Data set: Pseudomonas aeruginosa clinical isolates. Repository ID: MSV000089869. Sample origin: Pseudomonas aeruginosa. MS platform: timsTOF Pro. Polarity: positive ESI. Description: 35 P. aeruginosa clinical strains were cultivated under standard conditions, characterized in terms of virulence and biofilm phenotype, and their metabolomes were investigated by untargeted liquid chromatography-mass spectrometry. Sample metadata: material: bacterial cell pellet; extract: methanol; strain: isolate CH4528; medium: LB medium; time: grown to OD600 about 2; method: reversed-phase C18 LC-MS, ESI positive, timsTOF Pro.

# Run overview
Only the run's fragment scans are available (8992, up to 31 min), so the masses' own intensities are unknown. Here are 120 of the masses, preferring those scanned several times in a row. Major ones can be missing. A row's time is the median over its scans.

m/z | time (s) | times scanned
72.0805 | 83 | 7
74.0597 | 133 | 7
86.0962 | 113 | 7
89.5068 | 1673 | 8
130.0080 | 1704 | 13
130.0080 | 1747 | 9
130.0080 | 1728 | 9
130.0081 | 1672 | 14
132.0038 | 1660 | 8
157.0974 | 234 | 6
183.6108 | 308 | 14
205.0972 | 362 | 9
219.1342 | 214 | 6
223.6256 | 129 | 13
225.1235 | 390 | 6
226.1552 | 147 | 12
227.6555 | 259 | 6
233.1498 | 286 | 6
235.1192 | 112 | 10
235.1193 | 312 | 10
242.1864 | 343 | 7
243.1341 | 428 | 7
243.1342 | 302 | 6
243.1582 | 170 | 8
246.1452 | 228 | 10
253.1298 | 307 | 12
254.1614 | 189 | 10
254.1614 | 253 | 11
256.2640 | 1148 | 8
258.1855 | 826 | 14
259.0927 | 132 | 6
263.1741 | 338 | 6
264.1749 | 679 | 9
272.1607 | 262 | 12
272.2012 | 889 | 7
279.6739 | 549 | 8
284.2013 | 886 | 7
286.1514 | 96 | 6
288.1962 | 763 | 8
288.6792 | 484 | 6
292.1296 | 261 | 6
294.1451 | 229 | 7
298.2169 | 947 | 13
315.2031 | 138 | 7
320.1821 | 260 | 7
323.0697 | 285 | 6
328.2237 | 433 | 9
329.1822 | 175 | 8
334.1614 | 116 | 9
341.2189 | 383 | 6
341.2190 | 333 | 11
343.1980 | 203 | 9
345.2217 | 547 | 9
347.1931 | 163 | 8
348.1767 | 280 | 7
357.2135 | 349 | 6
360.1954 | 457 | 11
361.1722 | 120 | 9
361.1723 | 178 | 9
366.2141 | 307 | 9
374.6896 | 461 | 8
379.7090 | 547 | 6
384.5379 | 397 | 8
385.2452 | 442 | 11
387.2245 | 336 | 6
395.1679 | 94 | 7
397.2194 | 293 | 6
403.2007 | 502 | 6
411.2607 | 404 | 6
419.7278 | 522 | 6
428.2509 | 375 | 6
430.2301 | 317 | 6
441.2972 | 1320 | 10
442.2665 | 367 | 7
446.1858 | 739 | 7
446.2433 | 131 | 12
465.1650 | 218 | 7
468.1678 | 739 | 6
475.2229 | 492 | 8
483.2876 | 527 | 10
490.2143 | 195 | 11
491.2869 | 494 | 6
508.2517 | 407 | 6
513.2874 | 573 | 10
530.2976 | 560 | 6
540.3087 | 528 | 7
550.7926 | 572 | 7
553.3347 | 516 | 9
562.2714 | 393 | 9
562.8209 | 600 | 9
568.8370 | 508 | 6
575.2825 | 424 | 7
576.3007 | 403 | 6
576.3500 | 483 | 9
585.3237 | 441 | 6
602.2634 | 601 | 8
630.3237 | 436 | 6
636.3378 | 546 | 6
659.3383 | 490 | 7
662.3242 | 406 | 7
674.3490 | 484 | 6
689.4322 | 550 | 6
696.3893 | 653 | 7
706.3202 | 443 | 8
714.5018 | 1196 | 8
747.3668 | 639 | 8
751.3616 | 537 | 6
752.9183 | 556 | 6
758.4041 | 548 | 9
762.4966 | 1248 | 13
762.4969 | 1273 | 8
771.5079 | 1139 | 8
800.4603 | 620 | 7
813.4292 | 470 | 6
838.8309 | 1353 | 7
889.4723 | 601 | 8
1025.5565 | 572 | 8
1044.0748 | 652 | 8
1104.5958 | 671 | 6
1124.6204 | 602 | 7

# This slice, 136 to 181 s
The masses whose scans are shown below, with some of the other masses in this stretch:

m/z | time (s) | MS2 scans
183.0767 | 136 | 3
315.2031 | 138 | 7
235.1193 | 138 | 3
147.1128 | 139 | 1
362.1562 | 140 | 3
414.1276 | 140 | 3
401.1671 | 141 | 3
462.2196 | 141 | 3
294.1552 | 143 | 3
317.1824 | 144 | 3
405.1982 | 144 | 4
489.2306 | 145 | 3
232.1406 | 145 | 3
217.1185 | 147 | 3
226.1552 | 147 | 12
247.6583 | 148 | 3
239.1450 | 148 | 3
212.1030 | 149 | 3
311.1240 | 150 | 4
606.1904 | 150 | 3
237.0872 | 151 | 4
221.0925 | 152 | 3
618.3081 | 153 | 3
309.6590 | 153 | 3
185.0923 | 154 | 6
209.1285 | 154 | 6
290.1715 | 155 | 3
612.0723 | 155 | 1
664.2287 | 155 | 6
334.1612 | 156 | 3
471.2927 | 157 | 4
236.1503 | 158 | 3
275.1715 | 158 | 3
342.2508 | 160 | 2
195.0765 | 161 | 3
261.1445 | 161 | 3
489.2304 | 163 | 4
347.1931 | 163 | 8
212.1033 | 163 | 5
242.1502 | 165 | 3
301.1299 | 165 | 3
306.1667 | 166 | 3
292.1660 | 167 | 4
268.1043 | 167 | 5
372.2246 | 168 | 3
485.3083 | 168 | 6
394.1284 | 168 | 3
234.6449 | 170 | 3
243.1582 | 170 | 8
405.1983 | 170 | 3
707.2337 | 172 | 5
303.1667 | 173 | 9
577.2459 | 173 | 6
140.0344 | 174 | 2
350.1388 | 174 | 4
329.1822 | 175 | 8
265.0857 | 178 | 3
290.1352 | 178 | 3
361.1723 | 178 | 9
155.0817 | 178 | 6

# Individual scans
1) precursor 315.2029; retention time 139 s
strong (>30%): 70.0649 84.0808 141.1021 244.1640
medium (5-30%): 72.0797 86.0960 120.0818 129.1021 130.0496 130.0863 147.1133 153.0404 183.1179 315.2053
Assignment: Ion C14H27N4O4+, likely [M+H]+ of C14H26N4O4; structure open. Estimated probability 0.95.
Possible structures for C14H26N4O4 [M+H]+ (probability): 0.18 alanylprolyllysine, CC(N)C(=O)N1CCCC1C(=O)NC(CCCCN)C(=O)O; 0.82 not listed
Annotated peaks: 70.0649 C4H8N+; 84.0808 C5H10N+; 86.0960 C5H12N+; 120.0818 C8H10N+ loss of C6H17N3O4; 129.1021 C6H13N2O+ loss of C8H14N2O3; 130.0496 C5H8NO3+ loss of C9H19N3O; 130.0863 C6H12NO2+ loss of C8H15N3O2; 141.1021 C7H13N2O+ loss of C7H14N2O3; 147.1133 C6H15N2O2+ loss of C8H12N2O2; 153.0404 C5H5N4O2+; 315.2053 precursor

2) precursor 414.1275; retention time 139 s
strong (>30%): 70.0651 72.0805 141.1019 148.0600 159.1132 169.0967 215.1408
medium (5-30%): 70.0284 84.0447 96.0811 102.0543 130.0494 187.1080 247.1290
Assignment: Ion C13H25N3O10P+, likely [M+H]+ of C13H24N3O10P; structure open. Estimated probability 0.98. Class: Polypeptides.
Possible structures for C13H24N3O10P [M+H]+ (probability): 0.22 CC(C)C(NC(=O)C(N)COP(=O)(O)O)C(=O)NC(CCC(=O)O)C(=O)O (in silico); 0.78 not listed
Annotated peaks: 70.0284 C3H4NO+; 70.0651 C4H8N+; 72.0805 C4H10N+; 84.0447 C4H6NO+; 96.0811 C6H10N+; 102.0543 C4H8NO2+; 130.0494 C5H8NO3+; 141.1019 C7H13N2O+; 148.0600 C5H10NO4+; 159.1132 C7H15N2O2+; 169.0967 C8H13N2O2+; 187.1080 C8H15N2O3+; 247.1290 C10H19N2O5+ loss of C3H6NO5P

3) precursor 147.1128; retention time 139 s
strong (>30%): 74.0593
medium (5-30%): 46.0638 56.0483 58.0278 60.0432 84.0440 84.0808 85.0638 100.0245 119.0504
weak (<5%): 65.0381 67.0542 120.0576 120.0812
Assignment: The ion is C6H15N2O2+. Estimated probability 0.99. Class: Carboxylic acids and derivatives.
Annotated peaks: 65.0381 C5H5+; 67.0542 C5H7+; 74.0593 C3H8NO+ loss of C3H7NO; 84.0440 C4H6NO+; 84.0808 C5H10N+ loss of CH5NO2

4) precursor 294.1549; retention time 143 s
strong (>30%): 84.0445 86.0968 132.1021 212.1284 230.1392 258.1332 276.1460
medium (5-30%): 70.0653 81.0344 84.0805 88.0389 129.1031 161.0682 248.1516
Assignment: Ion C12H24NO7+, likely [M+H]+ of C12H23NO7; structure open. Estimated probability 0.99.
Possible structures for C12H23NO7 [M+H]+ (probability): 0.49 CC(C)CC(NC(C=O)C(O)C(O)C(O)CO)C(=O)O; 0.06 CC(C)(C)C(N)C(=O)OCC(=O)C(O)C(O)C(O)CO; 0.45 not listed
Annotated peaks: 70.0653 C4H8N+; 81.0344 C5H5O+; 84.0445 C4H6NO+; 84.0805 C5H10N+; 86.0968 C5H12N+; 88.0389 C3H6NO2+; 132.1021 C6H14NO2+ loss of C6H10O5; 212.1284 C11H18NO3+; 230.1392 C11H20NO4+ loss of CH2O2 + H2O; 258.1332 C12H20NO5+ loss of 2 H2O

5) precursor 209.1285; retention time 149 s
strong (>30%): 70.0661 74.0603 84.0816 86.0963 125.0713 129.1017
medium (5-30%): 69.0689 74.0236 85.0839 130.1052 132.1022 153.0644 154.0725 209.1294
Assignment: The ion is C11H17N2O2+. Estimated probability 0.95. Class: Carboxylic acids and derivatives.
Annotated peaks: 70.0661 C4H8N+ loss of C7H9NO2; 74.0236 C2H4NO2+ loss of C9H13N; 74.0603 C3H8NO+ loss of C8H9NO; 84.0816 C5H10N+ loss of C6H7NO2; 86.0963 C5H12N+ loss of C6H5NO2; 125.0713 C6H9N2O+ loss of C5H8O; 129.1017 C6H13N2O+ loss of C5H4O; 132.1022 C6H14NO2+ loss of C5H3N; 209.1294 precursor

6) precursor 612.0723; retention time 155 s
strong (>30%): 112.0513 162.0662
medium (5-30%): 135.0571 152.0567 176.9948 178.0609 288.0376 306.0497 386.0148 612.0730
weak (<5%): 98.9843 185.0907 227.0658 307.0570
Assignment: Ion C18H24N5O15P2+, likely [M+H]+ of C18H23N5O15P2; structure open. Estimated probability 0.93. Class: Pyrimidine nucleotides.
Possible structures for C18H23N5O15P2 [M+H]+ (probability): 0.11 Nc1ccn(C2OC3COP(=O)(O)OC4C(COP(=O)(O)OC3C2O)OC(n2ccc(=O)[nH]c2=O)C4O)c(=O)n1; 0.06 Nc1ccn(C2OC(COP(=O)(O)OC3C(CO)OC(n4ccc(=O)[nH]c4=O)C3O)C3OP(=O)(O)OC32)c(=O)n1 (in silico); 0.83 not listed
Annotated peaks: 98.9843 H4O4P+; 112.0513 C4H6N3O+; 152.0567 C5H6N5O+; 162.0662 C8H8N3O+; 176.9948 C5H6O5P+; 178.0609 C8H8N3O2+; 612.0730 precursor

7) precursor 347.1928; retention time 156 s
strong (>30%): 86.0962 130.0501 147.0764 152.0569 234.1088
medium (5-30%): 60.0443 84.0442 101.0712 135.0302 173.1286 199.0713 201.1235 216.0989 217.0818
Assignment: Ion C14H27N4O6+, likely [M+H]+ of C14H26N4O6; structure open. Estimated probability 0.92.
Possible structures for C14H26N4O6 [M+H]+ (probability): 0.16 Ile-Ser-Gln, CCC(C)C(N)C(=O)NC(CO)C(=O)NC(CCC(N)=O)C(=O)O; 0.84 not listed
Annotated peaks: 60.0443 C2H6NO+; 84.0442 C4H6NO+; 86.0962 C5H12N+; 101.0712 C4H9N2O+; 130.0501 C5H8NO3+; 135.0302 C5H3N4O+; 147.0764 C5H11N2O3+; 173.1286 C8H17N2O2+ loss of C6H10N2O4; 199.0713 C8H11N2O4+ loss of C6H16N2O2; 201.1235 C9H17N2O3+ loss of C5H10N2O3; 216.0989 C8H14N3O4+ loss of C6H13NO2; 217.0818 C8H13N2O5+ loss of C6H14N2O; 234.1088 C8H16N3O5+ loss of C6H11NO

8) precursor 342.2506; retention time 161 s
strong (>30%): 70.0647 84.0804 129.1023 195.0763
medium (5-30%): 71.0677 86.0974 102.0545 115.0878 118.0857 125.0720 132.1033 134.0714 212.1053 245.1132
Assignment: By mass alone: 134.0714 C7H8N3+, 129.1023 C6H13N2O+, 102.0545 C4H8NO2+, 84.0804 C5H10N+, 70.0647 C4H8N+. Commonly read as 84.0804 (lysine or pipecolate immonium), 70.0647 (proline immonium), though other structures fit. Formula: undetermined. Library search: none.

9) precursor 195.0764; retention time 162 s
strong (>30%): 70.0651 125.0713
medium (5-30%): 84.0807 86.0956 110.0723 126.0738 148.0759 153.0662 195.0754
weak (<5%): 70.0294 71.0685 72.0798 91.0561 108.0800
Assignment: The ion is C9H11N2O3+. Estimated probability 0.99.
Annotated peaks: 70.0294 C3H4NO+ loss of C6H7NO2; 70.0651 C4H8N+ loss of C5H3NO3; 125.0713 C6H9N2O+ loss of C3H2O2; 153.0662 C7H9N2O2+ loss of C2H2O; 195.0754 precursor

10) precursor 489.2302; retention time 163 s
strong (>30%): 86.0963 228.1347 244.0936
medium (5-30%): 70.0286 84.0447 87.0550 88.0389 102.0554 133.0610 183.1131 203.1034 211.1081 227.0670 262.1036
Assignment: Ion C19H33N6O9+, likely [M+H]+ of C19H32N6O9; structure open. Estimated probability 0.99. Class: Polypeptides.
Possible structures for C19H32N6O9 [M+H]+ (probability): 0.09 CC(C)CC(N)C(=O)NC(CC(N)=O)C(=O)NC(CCC(=O)O)C(=O)NC(CC(N)=O)C(=O)O (in silico); 0.04 CCC(C)C(N)C(=O)NC(CC(N)=O)C(=O)NC(CCC(=O)O)C(=O)NC(CC(N)=O)C(=O)O (in silico); 0.87 not listed
Annotated peaks: 70.0286 C3H4NO+; 84.0447 C4H6NO+; 86.0963 C5H12N+; 87.0550 C3H7N2O+; 88.0389 C3H6NO2+; 102.0554 C4H8NO2+; 133.0610 C4H9N2O3+; 183.1131 C9H15N2O2+; 211.1081 C10H15N2O3+; 228.1347 C10H18N3O3+; 244.0936 C9H14N3O5+; 262.1036 C9H16N3O6+

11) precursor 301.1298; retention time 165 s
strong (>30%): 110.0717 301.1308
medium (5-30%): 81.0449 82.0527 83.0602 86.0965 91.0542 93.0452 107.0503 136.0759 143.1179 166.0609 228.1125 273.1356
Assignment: Ion C15H17N4O3+, likely [M+H]+ of C15H16N4O3; structure open. Estimated probability 0.89. Class: Carboxylic acids and derivatives.
Possible structures (probability): 0.19 O=C1NC(Cc2cnc[nH]2)C(=O)NC1Cc1ccc(O)cc1 as [M+H]+ (in silico); 0.05 YH dipeptide, NC(Cc1ccc(O)cc1)C(=O)NC(Cc1cnc[nH]1)C(=O)O as [M+H-H2O]+; 0.76 not listed
Annotated peaks: 81.0449 C4H5N2+; 83.0602 C4H7N2+; 86.0965 C5H12N+; 91.0542 C7H7+; 93.0452 C5H5N2+; 110.0717 C5H8N3+ loss of C10H9NO3; 136.0759 C8H10NO+ loss of C7H7N3O2; 166.0609 C7H8N3O2+ loss of C8H9NO; 228.1125 C13H14N3O+ loss of C2H3NO2; 273.1356 C14H17N4O2+ loss of CO; 301.1308 precursor

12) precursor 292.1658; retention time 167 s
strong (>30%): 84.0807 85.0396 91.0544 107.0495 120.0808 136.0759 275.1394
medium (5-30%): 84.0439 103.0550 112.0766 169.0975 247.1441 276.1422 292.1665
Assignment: Best ion formula, uncertain: C15H22N3O3+. Estimated probability 0.78.
Annotated peaks: 84.0439 C4H6NO+; 84.0807 C5H10N+; 85.0396 C3H5N2O+; 91.0544 C7H7+; 103.0550 C8H7+ loss of C7H15N3O3; 107.0495 C7H7O+ loss of C8H15N3O2; 112.0766 C6H10NO+ loss of C9H12N2O2; 120.0808 C8H10N+ loss of C7H12N2O3; 136.0759 C8H10NO+ loss of C7H12N2O2; 169.0975 C8H13N2O2+ loss of C7H9NO; 247.1441 C14H19N2O2+ loss of CH3NO; 275.1394 C15H19N2O3+ loss of NH3; 292.1665 precursor

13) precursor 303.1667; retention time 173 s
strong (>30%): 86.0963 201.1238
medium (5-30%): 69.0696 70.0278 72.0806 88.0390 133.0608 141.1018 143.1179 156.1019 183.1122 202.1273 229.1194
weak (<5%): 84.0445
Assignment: Ion C12H23N4O5+, likely [M+H]+ of C12H22N4O5; structure open. Estimated probability 0.99.
Annotated peaks: 69.0696 C5H9+; 72.0806 C4H10N+; 84.0445 C4H6NO+; 86.0963 C5H12N+; 88.0390 C3H6NO2+; 133.0608 C4H9N2O3+ loss of C8H14N2O2; 141.1018 C7H13N2O+ loss of C5H10N2O4; 143.1179 C7H15N2O+ loss of C5H8N2O4; 156.1019 C8H14NO2+ loss of C4H9N3O3; 183.1122 C9H15N2O2+ loss of C3H8N2O3; 201.1238 C9H17N2O3+ loss of C3H6N2O2; 229.1194 C10H17N2O4+ loss of C2H6N2O

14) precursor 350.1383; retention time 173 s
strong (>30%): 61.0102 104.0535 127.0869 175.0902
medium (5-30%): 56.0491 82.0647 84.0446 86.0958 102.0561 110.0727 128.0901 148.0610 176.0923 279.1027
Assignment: Ion C13H24N3O6S+, likely [M+H]+ of C13H23N3O6S; structure open. Estimated probability 0.98. Class: Polypeptides.
Possible structures for C13H23N3O6S [M+H]+ (probability): 0.44 Ala-Met-Glu, CSCCC(NC(=O)C(C)N)C(=O)NC(CCC(=O)O)C(=O)O; 0.56 not listed
Annotated peaks: 56.0491 C3H6N+; 61.0102 C2H5S+; 82.0647 C5H8N+; 84.0446 C4H6NO+; 86.0958 C5H12N+; 104.0535 C4H10NS+; 127.0869 C6H11N2O+; 148.0610 C5H10NO4+; 175.0902 C7H15N2OS+ loss of C6H9NO5

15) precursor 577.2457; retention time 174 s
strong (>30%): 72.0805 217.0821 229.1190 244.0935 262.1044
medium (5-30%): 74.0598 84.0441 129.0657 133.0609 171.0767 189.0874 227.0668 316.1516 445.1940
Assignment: Ion C22H37N6O12+, likely [M+H]+ of C22H36N6O12; structure open. Estimated probability 0.90.
Possible structures for C22H36N6O12 [M+H]+ (probability): 0.10 CC(C)C(NC(=O)C(CC(=O)O)NC(=O)C(N)C(C)O)C(=O)NC(CCC(=O)O)C(=O)NC(CC(N)=O)C(=O)O (in silico); 0.90 not listed
Annotated peaks: 72.0805 C4H10N+; 74.0598 C3H8NO+; 84.0441 C4H6NO+; 129.0657 C5H9N2O2+; 133.0609 C4H9N2O3+; 171.0767 C7H11N2O3+; 189.0874 C7H13N2O4+; 217.0821 C8H13N2O5+; 227.0668 C9H11N2O5+; 244.0935 C9H14N3O5+; 262.1044 C9H16N3O6+; 316.1516 C13H22N3O6+; 445.1940 C18H29N4O9+ loss of C4H8N2O3

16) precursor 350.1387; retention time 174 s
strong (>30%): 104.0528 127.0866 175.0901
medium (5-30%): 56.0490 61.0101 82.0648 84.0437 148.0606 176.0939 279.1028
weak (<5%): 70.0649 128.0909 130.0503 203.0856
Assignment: Ion C13H24N3O6S+, likely [M+H]+ of C13H23N3O6S; structure open. Estimated probability 0.99. Class: Polypeptides.
Possible structures for C13H23N3O6S [M+H]+ (probability): 0.44 Ala-Met-Glu, CSCCC(NC(=O)C(C)N)C(=O)NC(CCC(=O)O)C(=O)O; 0.56 not listed
Annotated peaks: 56.0490 C3H6N+; 61.0101 C2H5S+; 70.0649 C4H8N+; 82.0648 C5H8N+; 84.0437 C4H6NO+; 104.0528 C4H10NS+; 127.0866 C6H11N2O+; 130.0503 C5H8NO3+; 148.0606 C5H10NO4+; 175.0901 C7H15N2OS+ loss of C6H9NO5; 203.0856 C8H15N2O2S+ loss of C5H9NO4

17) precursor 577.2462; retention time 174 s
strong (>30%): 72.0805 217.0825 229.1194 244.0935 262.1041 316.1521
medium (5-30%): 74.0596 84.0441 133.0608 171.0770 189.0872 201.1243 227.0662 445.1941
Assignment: Ion C22H37N6O12+, likely [M+H]+ of C22H36N6O12; structure open. Estimated probability 0.90.
Possible structures for C22H36N6O12 [M+H]+ (probability): 0.10 CC(C)C(NC(=O)C(CC(=O)O)NC(=O)C(N)C(C)O)C(=O)NC(CCC(=O)O)C(=O)NC(CC(N)=O)C(=O)O (in silico); 0.90 not listed
Annotated peaks: 72.0805 C4H10N+; 74.0596 C3H8NO+; 84.0441 C4H6NO+; 133.0608 C4H9N2O3+; 171.0770 C7H11N2O3+; 189.0872 C7H13N2O4+; 201.1243 C9H17N2O3+; 217.0825 C8H13N2O5+; 227.0662 C9H11N2O5+; 244.0935 C9H14N3O5+; 262.1041 C9H16N3O6+; 316.1521 C15H24O7+•; 445.1941 C18H29N4O9+ loss of C4H8N2O3

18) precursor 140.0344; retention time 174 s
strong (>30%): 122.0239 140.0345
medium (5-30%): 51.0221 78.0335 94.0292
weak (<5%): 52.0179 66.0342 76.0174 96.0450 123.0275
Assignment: [M+H]+, C6H5NO3, O=C(O)c1ccc(O)nc1, 6-hydroxynicotinate [level 2]. Class: Organoheterocyclic compounds > Pyridines and derivatives.
Annotated peaks: 51.0221 C4H3+ loss of C2H3NO3; 66.0342 C4H4N+ loss of C2H2O3; 78.0335 C5H4N+ loss of CH2O3; 94.0292 C5H4NO+ loss of CH2O2; 96.0450 C5H6NO+ loss of CO2; 122.0239 C6H4NO2+ loss of H2O; 140.0345 precursor

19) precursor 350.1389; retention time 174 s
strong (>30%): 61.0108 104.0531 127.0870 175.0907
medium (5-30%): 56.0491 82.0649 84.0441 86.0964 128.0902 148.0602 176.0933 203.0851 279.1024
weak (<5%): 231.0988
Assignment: Ion C13H24N3O6S+, likely [M+H]+ of C13H23N3O6S; structure open. Estimated probability 0.99. Class: Polypeptides.
Possible structures for C13H23N3O6S [M+H]+ (probability): 0.44 Ala-Met-Glu, CSCCC(NC(=O)C(C)N)C(=O)NC(CCC(=O)O)C(=O)O; 0.56 not listed
Annotated peaks: 56.0491 C3H6N+; 61.0108 C2H5S+; 82.0649 C5H8N+; 84.0441 C4H6NO+; 86.0964 C5H12N+; 104.0531 C4H10NS+; 127.0870 C6H11N2O+; 148.0602 C5H10NO4+; 175.0907 C7H15N2OS+ loss of C6H9NO5; 203.0851 C8H15N2O2S+ loss of C5H9NO4; 279.1024 C10H19N2O5S+ loss of C3H5NO

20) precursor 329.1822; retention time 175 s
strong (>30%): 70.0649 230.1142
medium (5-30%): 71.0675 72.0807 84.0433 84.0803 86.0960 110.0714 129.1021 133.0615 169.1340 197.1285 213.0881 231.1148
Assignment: Ion C14H25N4O5+, likely [M+H]+ of C14H24N4O5; structure open. Estimated probability 0.96.
Possible structures for C14H24N4O5 [M+H]+ (probability): 0.59 Val-Pro-Asn, CC(C)C(N)C(=O)N1CCCC1C(=O)NC(CC(N)=O)C(=O)O; 0.41 not listed
Annotated peaks: 70.0649 C4H8N+; 72.0807 C4H10N+; 84.0803 C5H10N+; 86.0960 C5H12N+; 110.0714 C5H8N3+; 129.1021 C6H13N2O+; 133.0615 C4H9N2O3+ loss of C10H16N2O2; 169.1340 C9H17N2O+ loss of C5H8N2O4; 197.1285 C10H17N2O2+ loss of C4H8N2O3; 213.0881 C9H13N2O4+ loss of C5H12N2O; 230.1142 C9H16N3O4+ loss of C5H9NO

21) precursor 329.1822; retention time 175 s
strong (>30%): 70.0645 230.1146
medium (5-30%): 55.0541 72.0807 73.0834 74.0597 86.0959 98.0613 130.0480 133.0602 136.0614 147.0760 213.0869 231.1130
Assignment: Ion C14H25N4O5+, likely [M+H]+ of C14H24N4O5; structure open. Estimated probability 0.95.
Possible structures for C14H24N4O5 [M+H]+ (probability): 0.59 Val-Pro-Asn, CC(C)C(N)C(=O)N1CCCC1C(=O)NC(CC(N)=O)C(=O)O; 0.41 not listed
Annotated peaks: 55.0541 C4H7+; 70.0645 C4H8N+; 72.0807 C4H10N+; 74.0597 C3H8NO+; 86.0959 C5H12N+; 133.0602 C4H9N2O3+ loss of C10H16N2O2; 136.0614 C4H10NO4+ loss of C10H15N3O; 147.0760 C5H11N2O3+ loss of C9H14N2O2; 213.0869 C9H13N2O4+ loss of C5H12N2O; 230.1146 C9H16N3O4+ loss of C5H9NO; 231.1130 C13H15N2O2+

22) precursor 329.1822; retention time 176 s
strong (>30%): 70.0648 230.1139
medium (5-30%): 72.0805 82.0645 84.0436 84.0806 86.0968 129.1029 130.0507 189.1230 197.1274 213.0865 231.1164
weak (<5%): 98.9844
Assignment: Ion C14H25N4O5+, likely [M+H]+ of C14H24N4O5; structure open. Estimated probability 0.94.
Possible structures for C14H24N4O5 [M+H]+ (probability): 0.59 Val-Pro-Asn, CC(C)C(N)C(=O)N1CCCC1C(=O)NC(CC(N)=O)C(=O)O; 0.41 not listed
Annotated peaks: 70.0648 C4H8N+; 72.0805 C4H10N+; 82.0645 C5H8N+; 84.0436 C4H6NO+; 84.0806 C5H10N+; 86.0968 C5H12N+; 129.1029 C6H13N2O+; 130.0507 C5H8NO3+ loss of C9H17N3O2; 189.1230 C8H17N2O3+ loss of C6H8N2O2; 213.0865 C9H13N2O4+ loss of C5H12N2O; 230.1139 C9H16N3O4+ loss of C5H9NO

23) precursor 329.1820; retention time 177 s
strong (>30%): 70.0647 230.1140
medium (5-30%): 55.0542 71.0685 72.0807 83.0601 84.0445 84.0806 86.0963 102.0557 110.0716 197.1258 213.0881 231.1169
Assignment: Ion C14H25N4O5+, likely [M+H]+ of C14H24N4O5; structure open. Estimated probability 0.94.
Possible structures for C14H24N4O5 [M+H]+ (probability): 0.59 Val-Pro-Asn, CC(C)C(N)C(=O)N1CCCC1C(=O)NC(CC(N)=O)C(=O)O; 0.41 not listed
Annotated peaks: 55.0542 C4H7+; 70.0647 C4H8N+; 72.0807 C4H10N+; 83.0601 C4H7N2+; 84.0445 C4H6NO+; 84.0806 C5H10N+; 86.0963 C5H12N+; 102.0557 C4H8NO2+; 110.0716 C5H8N3+; 213.0881 C9H13N2O4+ loss of C5H12N2O; 230.1140 C9H16N3O4+ loss of C5H9NO

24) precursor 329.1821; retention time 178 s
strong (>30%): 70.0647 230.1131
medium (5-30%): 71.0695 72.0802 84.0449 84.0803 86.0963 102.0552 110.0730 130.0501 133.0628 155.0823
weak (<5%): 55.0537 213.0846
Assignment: Ion C14H25N4O5+, likely [M+H]+ of C14H24N4O5; structure open. Estimated probability 0.95.
Possible structures for C14H24N4O5 [M+H]+ (probability): 0.59 Val-Pro-Asn, CC(C)C(N)C(=O)N1CCCC1C(=O)NC(CC(N)=O)C(=O)O; 0.41 not listed
Annotated peaks: 55.0537 C4H7+; 70.0647 C4H8N+; 72.0802 C4H10N+; 84.0449 C4H6NO+; 84.0803 C5H10N+; 86.0963 C5H12N+; 102.0552 C4H8NO2+; 130.0501 C5H8NO3+ loss of C9H17N3O2; 155.0823 C7H11N2O2+ loss of C7H14N2O3; 230.1131 C9H16N3O4+ loss of C5H9NO

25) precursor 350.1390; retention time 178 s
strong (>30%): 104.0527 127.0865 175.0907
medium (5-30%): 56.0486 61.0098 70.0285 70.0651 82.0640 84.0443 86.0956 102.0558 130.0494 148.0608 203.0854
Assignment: Ion C13H24N3O6S+, likely [M+H]+ of C13H23N3O6S; structure open. Estimated probability 0.96.
Possible structures for C13H23N3O6S [M+H]+ (probability): 0.44 Ala-Met-Glu, CSCCC(NC(=O)C(C)N)C(=O)NC(CCC(=O)O)C(=O)O; 0.56 not listed
Annotated peaks: 56.0486 C3H6N+; 61.0098 C2H5S+; 70.0285 C3H4NO+; 70.0651 C4H8N+; 84.0443 C4H6NO+; 86.0956 C5H12N+; 102.0558 C4H8NO2+; 104.0527 C4H10NS+; 127.0865 C6H11N2O+; 130.0494 C5H8NO3+; 148.0608 C5H10NO4+; 175.0907 C7H15N2OS+ loss of C6H9NO5; 203.0854 C8H15N2O2S+ loss of C5H9NO4

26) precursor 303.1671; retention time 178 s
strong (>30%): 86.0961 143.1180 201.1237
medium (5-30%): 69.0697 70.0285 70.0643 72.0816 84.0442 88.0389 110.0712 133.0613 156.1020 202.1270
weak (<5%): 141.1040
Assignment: Ion C12H23N4O5+, likely [M+H]+ of C12H22N4O5; structure open. Estimated probability 0.95. Class: Polypeptides.
Possible structures for C12H22N4O5 [M+H]+ (probability): 0.11 Gly-Leu-Asn, CC(C)CC(NC(=O)CN)C(=O)NC(CC(N)=O)C(=O)O; 0.89 not listed
Annotated peaks: 69.0697 C5H9+; 70.0285 C3H4NO+; 70.0643 C4H8N+; 72.0816 C4H10N+; 84.0442 C4H6NO+; 86.0961 C5H12N+; 88.0389 C3H6NO2+; 110.0712 C5H8N3+ loss of C7H15NO5; 133.0613 C4H9N2O3+ loss of C8H14N2O2; 143.1180 C7H15N2O+ loss of C5H8N2O4; 156.1020 C8H14NO2+ loss of C4H9N3O3; 201.1237 C9H17N2O3+ loss of C3H6N2O2

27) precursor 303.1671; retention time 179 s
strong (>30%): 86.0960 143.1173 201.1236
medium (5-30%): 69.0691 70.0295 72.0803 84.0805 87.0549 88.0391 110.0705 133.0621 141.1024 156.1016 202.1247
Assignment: Ion C12H23N4O5+, likely [M+H]+ of C12H22N4O5; structure open. Estimated probability 0.96.
Annotated peaks: 69.0691 C5H9+; 70.0295 C3H4NO+; 72.0803 C4H10N+; 84.0805 C5H10N+; 86.0960 C5H12N+; 87.0549 C3H7N2O+; 88.0391 C3H6NO2+; 110.0705 C5H8N3+ loss of C7H15NO5; 141.1024 C7H13N2O+ loss of C5H10N2O4; 143.1173 C7H15N2O+ loss of C5H8N2O4; 156.1016 C8H14NO2+ loss of C4H9N3O3; 201.1236 C9H17N2O3+ loss of C3H6N2O2

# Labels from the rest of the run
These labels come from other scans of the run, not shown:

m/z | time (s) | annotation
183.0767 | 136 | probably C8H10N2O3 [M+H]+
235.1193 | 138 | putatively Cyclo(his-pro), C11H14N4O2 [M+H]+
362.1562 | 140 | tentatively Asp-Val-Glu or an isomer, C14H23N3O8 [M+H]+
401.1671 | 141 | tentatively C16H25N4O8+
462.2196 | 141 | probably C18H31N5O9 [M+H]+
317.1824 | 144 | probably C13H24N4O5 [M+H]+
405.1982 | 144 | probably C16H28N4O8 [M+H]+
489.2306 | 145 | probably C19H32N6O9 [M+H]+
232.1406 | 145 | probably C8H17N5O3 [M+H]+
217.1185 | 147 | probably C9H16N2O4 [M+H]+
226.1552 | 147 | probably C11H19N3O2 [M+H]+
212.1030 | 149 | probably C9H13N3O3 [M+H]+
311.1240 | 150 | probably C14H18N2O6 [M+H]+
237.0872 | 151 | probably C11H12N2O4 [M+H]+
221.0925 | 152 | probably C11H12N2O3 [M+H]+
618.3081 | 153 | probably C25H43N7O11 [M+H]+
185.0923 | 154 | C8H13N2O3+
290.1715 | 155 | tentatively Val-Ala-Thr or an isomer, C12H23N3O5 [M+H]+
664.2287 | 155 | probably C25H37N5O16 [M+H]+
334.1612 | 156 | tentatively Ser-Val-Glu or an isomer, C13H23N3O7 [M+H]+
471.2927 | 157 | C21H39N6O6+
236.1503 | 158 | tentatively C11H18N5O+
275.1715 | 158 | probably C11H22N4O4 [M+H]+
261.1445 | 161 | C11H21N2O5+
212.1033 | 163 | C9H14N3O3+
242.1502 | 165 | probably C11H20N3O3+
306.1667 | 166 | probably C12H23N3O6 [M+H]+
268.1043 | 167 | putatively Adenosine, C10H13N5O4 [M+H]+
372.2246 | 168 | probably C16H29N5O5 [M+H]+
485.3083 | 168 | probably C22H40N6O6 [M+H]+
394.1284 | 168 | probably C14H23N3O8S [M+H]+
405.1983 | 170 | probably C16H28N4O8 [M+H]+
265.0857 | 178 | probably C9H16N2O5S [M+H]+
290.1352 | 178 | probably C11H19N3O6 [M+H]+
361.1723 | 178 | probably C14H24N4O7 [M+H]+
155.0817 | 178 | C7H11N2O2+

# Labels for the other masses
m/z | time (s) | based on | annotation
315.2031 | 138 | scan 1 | probably C14H26N4O4 [M+H]+
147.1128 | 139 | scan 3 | C6H15N2O2+
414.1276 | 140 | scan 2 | probably C13H24N3O10P [M+H]+
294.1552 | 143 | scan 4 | probably C12H23NO7 [M+H]+
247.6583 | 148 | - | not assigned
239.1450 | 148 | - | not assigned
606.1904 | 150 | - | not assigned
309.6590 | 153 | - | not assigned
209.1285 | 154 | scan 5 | C11H17N2O2+
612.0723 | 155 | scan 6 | probably C18H23N5O15P2 [M+H]+
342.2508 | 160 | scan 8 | not assigned
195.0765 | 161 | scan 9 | C9H11N2O3+
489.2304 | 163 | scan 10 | probably C19H32N6O9 [M+H]+
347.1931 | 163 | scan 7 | probably C14H26N4O6 [M+H]+
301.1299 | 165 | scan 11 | probably C15H16N4O3 [M+H]+
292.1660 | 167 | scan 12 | tentatively C15H22N3O3+
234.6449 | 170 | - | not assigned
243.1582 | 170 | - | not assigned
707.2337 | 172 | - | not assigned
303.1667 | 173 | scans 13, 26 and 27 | probably C12H22N4O5 [M+H]+
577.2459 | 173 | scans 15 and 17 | probably C22H36N6O12 [M+H]+
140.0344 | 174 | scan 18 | putatively 6-hydroxynicotinate, C6H5NO3 [M+H]+
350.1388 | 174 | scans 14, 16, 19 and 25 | probably C13H23N3O6S [M+H]+
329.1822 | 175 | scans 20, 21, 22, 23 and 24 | probably C14H24N4O5 [M+H]+